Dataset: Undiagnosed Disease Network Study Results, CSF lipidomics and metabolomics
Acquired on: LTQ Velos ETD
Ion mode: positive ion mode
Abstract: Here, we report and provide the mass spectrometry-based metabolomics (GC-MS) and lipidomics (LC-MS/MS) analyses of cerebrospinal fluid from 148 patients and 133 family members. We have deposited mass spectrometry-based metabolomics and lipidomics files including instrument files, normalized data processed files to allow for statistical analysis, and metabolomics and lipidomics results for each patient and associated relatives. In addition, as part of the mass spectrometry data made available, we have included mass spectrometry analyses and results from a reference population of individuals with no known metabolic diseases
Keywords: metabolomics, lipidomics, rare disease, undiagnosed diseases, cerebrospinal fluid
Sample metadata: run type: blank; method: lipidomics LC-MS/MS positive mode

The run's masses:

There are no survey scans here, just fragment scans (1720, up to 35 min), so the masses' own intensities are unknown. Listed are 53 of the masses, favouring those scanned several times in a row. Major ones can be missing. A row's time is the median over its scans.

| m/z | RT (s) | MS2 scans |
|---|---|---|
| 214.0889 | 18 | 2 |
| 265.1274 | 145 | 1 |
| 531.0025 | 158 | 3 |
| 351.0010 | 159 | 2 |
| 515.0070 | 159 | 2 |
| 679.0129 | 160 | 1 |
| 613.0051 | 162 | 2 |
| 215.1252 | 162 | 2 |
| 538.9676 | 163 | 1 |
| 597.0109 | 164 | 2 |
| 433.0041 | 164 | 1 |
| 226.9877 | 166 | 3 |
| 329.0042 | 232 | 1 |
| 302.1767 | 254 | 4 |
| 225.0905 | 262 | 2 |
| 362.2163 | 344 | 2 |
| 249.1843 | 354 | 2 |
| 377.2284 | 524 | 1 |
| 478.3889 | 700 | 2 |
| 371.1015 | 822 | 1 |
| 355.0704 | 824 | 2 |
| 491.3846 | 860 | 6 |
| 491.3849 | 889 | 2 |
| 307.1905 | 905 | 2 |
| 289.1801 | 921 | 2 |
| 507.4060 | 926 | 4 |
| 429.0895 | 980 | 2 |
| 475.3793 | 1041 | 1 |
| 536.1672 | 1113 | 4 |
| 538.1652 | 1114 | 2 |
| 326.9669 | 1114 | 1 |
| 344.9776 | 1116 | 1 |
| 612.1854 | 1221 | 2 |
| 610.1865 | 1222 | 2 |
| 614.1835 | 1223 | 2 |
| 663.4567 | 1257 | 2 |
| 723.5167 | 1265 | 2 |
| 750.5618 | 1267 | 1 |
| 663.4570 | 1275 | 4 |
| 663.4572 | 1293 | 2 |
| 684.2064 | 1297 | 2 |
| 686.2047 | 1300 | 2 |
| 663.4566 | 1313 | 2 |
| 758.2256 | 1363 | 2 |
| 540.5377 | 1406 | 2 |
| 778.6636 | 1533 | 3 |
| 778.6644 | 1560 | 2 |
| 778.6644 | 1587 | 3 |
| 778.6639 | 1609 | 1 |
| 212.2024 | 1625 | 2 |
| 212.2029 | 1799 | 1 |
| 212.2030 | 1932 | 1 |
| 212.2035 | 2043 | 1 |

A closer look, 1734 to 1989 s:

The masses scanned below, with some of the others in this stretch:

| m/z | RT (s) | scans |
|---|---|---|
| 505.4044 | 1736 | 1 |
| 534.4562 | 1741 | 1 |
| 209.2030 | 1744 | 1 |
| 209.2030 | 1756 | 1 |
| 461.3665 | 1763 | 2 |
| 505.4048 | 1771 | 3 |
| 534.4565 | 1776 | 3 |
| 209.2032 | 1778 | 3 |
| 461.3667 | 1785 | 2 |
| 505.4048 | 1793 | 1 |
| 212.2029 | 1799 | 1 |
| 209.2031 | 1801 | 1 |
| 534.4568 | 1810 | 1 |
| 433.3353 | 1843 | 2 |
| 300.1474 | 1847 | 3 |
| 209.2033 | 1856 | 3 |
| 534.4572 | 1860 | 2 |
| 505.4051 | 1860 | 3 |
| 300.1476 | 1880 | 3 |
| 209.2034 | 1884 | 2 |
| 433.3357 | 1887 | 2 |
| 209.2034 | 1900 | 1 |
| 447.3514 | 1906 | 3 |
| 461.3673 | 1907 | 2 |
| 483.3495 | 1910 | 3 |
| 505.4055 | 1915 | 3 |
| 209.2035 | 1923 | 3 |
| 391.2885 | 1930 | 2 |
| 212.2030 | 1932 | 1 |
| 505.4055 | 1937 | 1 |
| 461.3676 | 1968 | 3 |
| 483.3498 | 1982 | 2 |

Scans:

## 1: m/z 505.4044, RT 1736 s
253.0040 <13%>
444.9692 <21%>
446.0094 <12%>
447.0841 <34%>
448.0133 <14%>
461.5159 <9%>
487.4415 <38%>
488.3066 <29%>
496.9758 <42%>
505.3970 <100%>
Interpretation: Ion formula probably C30H53N2O4+. A better scan would help confirm this. Much of the strong signal is not assigned to this ion.

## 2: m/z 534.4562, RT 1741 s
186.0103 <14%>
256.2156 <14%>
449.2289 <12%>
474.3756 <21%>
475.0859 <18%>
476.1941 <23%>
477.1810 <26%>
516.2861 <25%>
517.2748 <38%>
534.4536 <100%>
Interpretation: Ion formula probably C33H60NO4+. A better scan would help confirm this. Much of the strong signal is not assigned to this ion.

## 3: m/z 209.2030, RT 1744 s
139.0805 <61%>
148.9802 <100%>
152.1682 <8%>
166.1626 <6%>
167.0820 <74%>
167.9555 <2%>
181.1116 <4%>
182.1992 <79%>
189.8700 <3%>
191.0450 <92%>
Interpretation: Ion formula probably C13H25N2+. A better scan would help confirm this. Much of the strong signal is not assigned to this ion.

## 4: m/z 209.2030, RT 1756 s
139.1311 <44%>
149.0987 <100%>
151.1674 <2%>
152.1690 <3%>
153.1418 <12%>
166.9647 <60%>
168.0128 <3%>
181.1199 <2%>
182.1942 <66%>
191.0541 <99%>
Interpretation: The ion is C13H25N2+. A better scan would help confirm this. Much of the strong signal is not assigned to this ion.

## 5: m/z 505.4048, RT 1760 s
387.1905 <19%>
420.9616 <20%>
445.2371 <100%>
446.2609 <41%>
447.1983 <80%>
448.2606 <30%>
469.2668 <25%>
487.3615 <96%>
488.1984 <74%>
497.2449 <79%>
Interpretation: Ion formula probably C30H53N2O4+. A better scan would help confirm this. Much of the strong signal is not assigned to this ion.

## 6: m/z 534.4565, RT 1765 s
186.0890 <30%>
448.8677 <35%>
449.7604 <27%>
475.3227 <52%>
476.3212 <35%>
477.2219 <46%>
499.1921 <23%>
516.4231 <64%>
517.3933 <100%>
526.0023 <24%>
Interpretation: Ion formula probably C33H60NO4+. A better scan would help confirm this.

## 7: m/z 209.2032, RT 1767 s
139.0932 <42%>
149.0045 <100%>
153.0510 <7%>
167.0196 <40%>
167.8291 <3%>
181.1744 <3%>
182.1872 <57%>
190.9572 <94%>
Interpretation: The ion is C13H25N2+. A better scan would help confirm this. Much of the strong signal is not assigned to this ion.

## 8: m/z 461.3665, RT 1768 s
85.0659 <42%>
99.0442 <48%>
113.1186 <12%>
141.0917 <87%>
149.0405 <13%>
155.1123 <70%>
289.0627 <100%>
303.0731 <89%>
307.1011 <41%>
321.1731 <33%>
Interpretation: Ion formula probably C29H49O4+. A better scan would help confirm this. Much of the strong signal is not assigned to this ion.

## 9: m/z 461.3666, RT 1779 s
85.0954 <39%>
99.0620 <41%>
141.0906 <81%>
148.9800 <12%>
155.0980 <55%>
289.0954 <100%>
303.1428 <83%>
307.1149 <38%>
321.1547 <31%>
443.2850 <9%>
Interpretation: Ion formula probably C29H49O4+. A better scan would help confirm this. Much of the strong signal is not assigned to this ion.

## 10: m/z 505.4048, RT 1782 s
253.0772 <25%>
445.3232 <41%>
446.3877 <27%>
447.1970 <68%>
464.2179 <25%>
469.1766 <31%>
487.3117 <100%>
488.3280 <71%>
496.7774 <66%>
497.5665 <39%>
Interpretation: Ion formula probably C30H53N2O4+. A better scan would help confirm this. Much of the strong signal is not assigned to this ion.

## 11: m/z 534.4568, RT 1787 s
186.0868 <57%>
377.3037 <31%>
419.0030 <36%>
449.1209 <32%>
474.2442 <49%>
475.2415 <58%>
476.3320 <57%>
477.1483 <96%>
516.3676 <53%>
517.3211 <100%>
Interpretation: Ion formula probably C33H60NO4+. A better scan would help confirm this.

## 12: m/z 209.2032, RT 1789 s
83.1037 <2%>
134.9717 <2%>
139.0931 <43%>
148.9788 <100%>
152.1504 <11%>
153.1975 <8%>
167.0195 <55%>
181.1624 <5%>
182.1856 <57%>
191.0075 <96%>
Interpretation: The ion is C13H25N2+. A better scan would help confirm this. Much of the strong signal is not assigned to this ion.

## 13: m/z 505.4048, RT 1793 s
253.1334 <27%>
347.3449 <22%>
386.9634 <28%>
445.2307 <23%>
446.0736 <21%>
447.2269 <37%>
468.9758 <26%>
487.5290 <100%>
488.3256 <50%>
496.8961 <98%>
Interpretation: Ion formula probably C30H53N2O4+. A better scan would help confirm this. Much of the strong signal is not assigned to this ion.

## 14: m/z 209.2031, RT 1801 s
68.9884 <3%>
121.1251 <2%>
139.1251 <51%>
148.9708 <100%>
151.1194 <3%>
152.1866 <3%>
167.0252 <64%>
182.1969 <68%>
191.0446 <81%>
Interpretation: Reads as siloxane background ion. A better scan would help confirm this. Estimated probability 0.91.

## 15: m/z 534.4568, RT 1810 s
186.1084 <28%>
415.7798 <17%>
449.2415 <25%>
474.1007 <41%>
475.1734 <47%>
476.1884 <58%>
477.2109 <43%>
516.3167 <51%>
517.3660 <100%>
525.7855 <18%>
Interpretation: Ion formula probably C33H60NO4+. A better scan would help confirm this. Much of the strong signal is not assigned to this ion.

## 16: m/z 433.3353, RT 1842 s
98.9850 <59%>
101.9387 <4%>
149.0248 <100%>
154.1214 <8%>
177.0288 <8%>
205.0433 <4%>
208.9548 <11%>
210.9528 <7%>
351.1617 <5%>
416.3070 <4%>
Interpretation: Ion formula probably C27H45O4+. Estimated probability 0.58.
Chance of each structure for C27H44O4 [M+H]+: 0.16 2-O-decyl 1-O-nonyl benzene-1,2-dicarboxylate, CCCCCCCCCCOC(=O)c1ccccc1C(=O)OCCCCCCCCC; 0.84 something else
Peak assignments: 149.0248 = C8H5O3+

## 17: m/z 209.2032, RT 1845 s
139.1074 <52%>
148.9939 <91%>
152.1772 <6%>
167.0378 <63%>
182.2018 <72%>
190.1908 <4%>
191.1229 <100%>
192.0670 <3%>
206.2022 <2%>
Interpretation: Ion formula probably C13H25N2+. A better scan would help confirm this. Much of the strong signal is not assigned to this ion.

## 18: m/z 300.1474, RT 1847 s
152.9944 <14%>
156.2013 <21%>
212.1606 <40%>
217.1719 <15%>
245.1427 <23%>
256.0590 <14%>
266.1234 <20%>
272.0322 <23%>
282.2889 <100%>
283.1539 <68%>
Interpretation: Ion formula probably C14H23ClN3O2+.

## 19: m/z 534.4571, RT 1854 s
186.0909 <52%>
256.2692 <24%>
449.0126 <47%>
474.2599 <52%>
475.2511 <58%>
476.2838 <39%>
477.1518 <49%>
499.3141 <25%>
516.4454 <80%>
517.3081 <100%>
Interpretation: Ion formula probably C33H60NO4+. A better scan would help confirm this. Much of the strong signal is not assigned to this ion.

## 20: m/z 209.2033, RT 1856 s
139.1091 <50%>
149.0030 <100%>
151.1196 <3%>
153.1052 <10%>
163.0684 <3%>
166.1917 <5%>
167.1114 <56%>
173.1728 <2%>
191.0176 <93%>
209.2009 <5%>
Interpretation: Ion formula probably C13H25N2+. A better scan would help confirm this. Much of the strong signal is not assigned to this ion.

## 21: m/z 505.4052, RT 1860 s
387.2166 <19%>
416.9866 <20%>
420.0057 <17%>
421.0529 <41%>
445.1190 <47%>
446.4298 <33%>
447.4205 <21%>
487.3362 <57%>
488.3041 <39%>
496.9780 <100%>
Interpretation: Ion formula probably C30H53N2O4+. A better scan would help confirm this. Much of the strong signal is not assigned to this ion.

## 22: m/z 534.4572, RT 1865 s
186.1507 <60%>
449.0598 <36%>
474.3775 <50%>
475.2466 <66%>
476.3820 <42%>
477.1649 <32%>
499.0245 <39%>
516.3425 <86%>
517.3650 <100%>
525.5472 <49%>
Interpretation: Ion formula probably C33H60NO4+. A better scan would help confirm this.

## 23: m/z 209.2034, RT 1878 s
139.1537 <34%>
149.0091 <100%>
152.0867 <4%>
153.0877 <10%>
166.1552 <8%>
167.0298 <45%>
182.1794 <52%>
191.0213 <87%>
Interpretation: Ion formula probably C13H25N2+. A better scan would help confirm this. Much of the strong signal is not assigned to this ion.

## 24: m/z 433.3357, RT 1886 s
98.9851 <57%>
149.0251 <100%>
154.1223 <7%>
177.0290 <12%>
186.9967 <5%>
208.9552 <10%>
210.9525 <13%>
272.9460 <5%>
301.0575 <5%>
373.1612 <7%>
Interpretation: Ion formula probably C27H45O4+. Estimated probability 0.58.
Chance of each structure for C27H44O4 [M+H]+: 0.16 2-O-decyl 1-O-nonyl benzene-1,2-dicarboxylate, CCCCCCCCCCOC(=O)c1ccccc1C(=O)OCCCCCCCCC; 0.84 something else
Peak assignments: 149.0251 = C8H5O3+

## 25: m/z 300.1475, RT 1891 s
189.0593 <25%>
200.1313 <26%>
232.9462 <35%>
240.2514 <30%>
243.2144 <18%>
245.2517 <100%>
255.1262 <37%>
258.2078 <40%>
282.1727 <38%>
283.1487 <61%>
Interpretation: Losses from the precursor: CH3NO to 255.1262.

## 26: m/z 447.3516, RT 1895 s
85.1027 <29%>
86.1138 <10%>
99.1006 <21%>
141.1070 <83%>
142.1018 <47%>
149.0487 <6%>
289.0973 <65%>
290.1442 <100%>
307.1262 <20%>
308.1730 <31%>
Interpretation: Ion formula probably C28H47O4+. A better scan would help confirm this. Much of the strong signal is not assigned to this ion.

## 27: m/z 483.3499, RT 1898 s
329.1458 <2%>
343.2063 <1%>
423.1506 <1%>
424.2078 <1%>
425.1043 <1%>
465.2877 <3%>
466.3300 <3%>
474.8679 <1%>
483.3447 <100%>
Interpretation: Ion formula probably C29H48NaO4+. Another ion of the same compound would help confirm this.

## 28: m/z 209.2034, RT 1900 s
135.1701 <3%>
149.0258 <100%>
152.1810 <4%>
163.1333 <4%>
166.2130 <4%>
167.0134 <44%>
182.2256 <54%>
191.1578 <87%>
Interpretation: Ion formula probably C13H25N2+. A better scan would help confirm this. Much of the strong signal is not assigned to this ion.

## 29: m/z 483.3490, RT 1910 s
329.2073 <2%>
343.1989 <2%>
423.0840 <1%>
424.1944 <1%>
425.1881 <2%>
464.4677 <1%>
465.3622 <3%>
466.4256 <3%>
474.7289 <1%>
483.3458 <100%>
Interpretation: Ion formula probably C29H48NaO4+. Another ion of the same compound would help confirm this.

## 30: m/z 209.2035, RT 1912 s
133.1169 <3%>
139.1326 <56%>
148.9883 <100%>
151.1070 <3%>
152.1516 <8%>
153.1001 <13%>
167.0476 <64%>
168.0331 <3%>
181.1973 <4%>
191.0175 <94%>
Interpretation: Ion formula probably C13H25N2+. A better scan would help confirm this. Much of the strong signal is not assigned to this ion.

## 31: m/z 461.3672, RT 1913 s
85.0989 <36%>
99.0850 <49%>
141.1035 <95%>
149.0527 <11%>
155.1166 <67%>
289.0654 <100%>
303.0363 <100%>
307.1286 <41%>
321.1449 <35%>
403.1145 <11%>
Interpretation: Fragments with one fitting formula: 141.1035 C7H13N2O+.

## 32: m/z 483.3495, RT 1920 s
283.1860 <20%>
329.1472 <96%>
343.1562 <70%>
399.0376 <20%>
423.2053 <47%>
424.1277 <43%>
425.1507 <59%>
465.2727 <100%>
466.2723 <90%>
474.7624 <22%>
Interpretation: Ion formula probably C29H48NaO4+. Another ion of the same compound would help confirm this.

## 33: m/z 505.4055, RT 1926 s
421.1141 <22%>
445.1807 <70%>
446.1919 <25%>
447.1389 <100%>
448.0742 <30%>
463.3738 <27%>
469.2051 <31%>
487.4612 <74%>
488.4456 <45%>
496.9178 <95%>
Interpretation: Ion formula probably C30H53N2O4+. A better scan would help confirm this. Much of the strong signal is not assigned to this ion.

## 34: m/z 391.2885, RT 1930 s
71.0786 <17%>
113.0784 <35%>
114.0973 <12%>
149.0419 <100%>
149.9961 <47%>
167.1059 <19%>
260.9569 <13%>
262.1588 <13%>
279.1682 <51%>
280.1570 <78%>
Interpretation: Ion formula probably C24H39O4+. A better scan would help confirm this. Much of the strong signal is not assigned to this ion.

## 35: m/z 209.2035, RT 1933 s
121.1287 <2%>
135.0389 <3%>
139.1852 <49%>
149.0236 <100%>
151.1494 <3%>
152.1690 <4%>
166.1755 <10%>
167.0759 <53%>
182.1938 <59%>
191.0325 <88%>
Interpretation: Ion formula probably C13H25N2+. A better scan would help confirm this. Much of the strong signal is not assigned to this ion.

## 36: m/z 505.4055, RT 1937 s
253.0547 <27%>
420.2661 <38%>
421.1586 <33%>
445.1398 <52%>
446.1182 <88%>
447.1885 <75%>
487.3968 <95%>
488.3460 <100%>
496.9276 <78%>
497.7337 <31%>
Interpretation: Losses from the precursor: H2O to 487.3968.

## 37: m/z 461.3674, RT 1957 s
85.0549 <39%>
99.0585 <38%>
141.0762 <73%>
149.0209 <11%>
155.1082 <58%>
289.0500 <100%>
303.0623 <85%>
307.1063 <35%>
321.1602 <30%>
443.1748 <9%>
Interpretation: Fragments with one fitting formula: 155.1082 C9H15O2+, 141.0762 C5H9N4O+.

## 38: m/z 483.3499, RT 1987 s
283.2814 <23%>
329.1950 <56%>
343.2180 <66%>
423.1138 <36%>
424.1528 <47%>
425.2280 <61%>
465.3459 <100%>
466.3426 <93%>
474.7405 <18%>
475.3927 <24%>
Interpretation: Ion formula probably C29H48NaO4+. Another ion of the same compound would help confirm this.

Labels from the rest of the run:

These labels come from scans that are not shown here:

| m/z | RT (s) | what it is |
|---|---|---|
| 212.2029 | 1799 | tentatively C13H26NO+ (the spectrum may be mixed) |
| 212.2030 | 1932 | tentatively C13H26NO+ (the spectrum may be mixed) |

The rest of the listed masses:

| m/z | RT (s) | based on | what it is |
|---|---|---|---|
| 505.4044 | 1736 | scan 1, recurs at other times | tentatively C30H53N2O4+ (the spectrum may be mixed) (perhaps background, or a peak's tail) |
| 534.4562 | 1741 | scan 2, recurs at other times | tentatively C33H60NO4+ (the spectrum may be mixed) (perhaps background, or a peak's tail) |
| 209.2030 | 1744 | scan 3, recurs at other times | tentatively C13H25N2+ (the spectrum may be mixed) (perhaps background, or a peak's tail) |
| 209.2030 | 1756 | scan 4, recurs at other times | probably C13H25N2+ (the spectrum may be mixed) (perhaps background, or a peak's tail) |
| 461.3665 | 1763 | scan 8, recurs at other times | tentatively C29H49O4+ (the spectrum may be mixed) (perhaps background, or a peak's tail) |
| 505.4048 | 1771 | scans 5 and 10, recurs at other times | tentatively C30H53N2O4+ (the spectrum may be mixed) (perhaps background, or a peak's tail) |
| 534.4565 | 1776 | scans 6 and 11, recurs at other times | tentatively C33H60NO4+ (perhaps background, or a peak's tail) |
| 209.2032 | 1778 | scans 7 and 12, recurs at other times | probably C13H25N2+ (the spectrum may be mixed) (perhaps background, or a peak's tail) |
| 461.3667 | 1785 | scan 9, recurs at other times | tentatively C29H49O4+ (the spectrum may be mixed) (perhaps background, or a peak's tail) |
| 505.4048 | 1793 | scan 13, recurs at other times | tentatively C30H53N2O4+ (the spectrum may be mixed) (perhaps background, or a peak's tail) |
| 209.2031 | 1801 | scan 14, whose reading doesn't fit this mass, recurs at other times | unlabelled (perhaps background, or a peak's tail) |
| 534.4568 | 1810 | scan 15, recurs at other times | tentatively C33H60NO4+ (the spectrum may be mixed) (perhaps background, or a peak's tail) |
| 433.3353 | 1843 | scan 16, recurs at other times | tentatively C27H45O4+ (perhaps background, or a peak's tail) |
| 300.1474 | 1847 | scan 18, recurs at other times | tentatively C14H23ClN3O2+ (perhaps background, or a peak's tail) |
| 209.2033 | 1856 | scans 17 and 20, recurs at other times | tentatively C13H25N2+ (the spectrum may be mixed) (perhaps background, or a peak's tail) |
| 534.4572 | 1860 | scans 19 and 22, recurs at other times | tentatively C33H60NO4+ (the spectrum may be mixed) (perhaps background, or a peak's tail) |
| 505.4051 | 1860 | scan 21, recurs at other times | tentatively C30H53N2O4+ (the spectrum may be mixed) (perhaps background, or a peak's tail) |
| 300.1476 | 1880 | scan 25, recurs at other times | unlabelled (perhaps background, or a peak's tail) |
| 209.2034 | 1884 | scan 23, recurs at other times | tentatively C13H25N2+ (the spectrum may be mixed) (perhaps background, or a peak's tail) |
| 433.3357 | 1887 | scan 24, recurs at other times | tentatively C27H45O4+ (perhaps background, or a peak's tail) |
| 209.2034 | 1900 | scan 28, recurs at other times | tentatively C13H25N2+ (the spectrum may be mixed) (perhaps background, or a peak's tail) |
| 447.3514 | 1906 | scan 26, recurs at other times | tentatively C28H47O4+ (the spectrum may be mixed) (perhaps background, or a peak's tail) |
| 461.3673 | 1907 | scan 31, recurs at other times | unlabelled (perhaps background, or a peak's tail) |
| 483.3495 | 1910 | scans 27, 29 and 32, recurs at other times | tentatively C29H48NaO4+ (perhaps background, or a peak's tail) |
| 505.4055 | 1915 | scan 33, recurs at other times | tentatively C30H53N2O4+ (the spectrum may be mixed) (perhaps background, or a peak's tail) |
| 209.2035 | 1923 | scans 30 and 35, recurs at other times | tentatively C13H25N2+ (the spectrum may be mixed) (perhaps background, or a peak's tail) |
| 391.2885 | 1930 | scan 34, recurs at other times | tentatively C24H39O4+ (the spectrum may be mixed) (perhaps background, or a peak's tail) |
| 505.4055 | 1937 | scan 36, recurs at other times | unlabelled (perhaps background, or a peak's tail) |
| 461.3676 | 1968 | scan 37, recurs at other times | unlabelled (perhaps background, or a peak's tail) |
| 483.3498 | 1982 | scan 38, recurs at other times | tentatively C29H48NaO4+ (perhaps background, or a peak's tail) |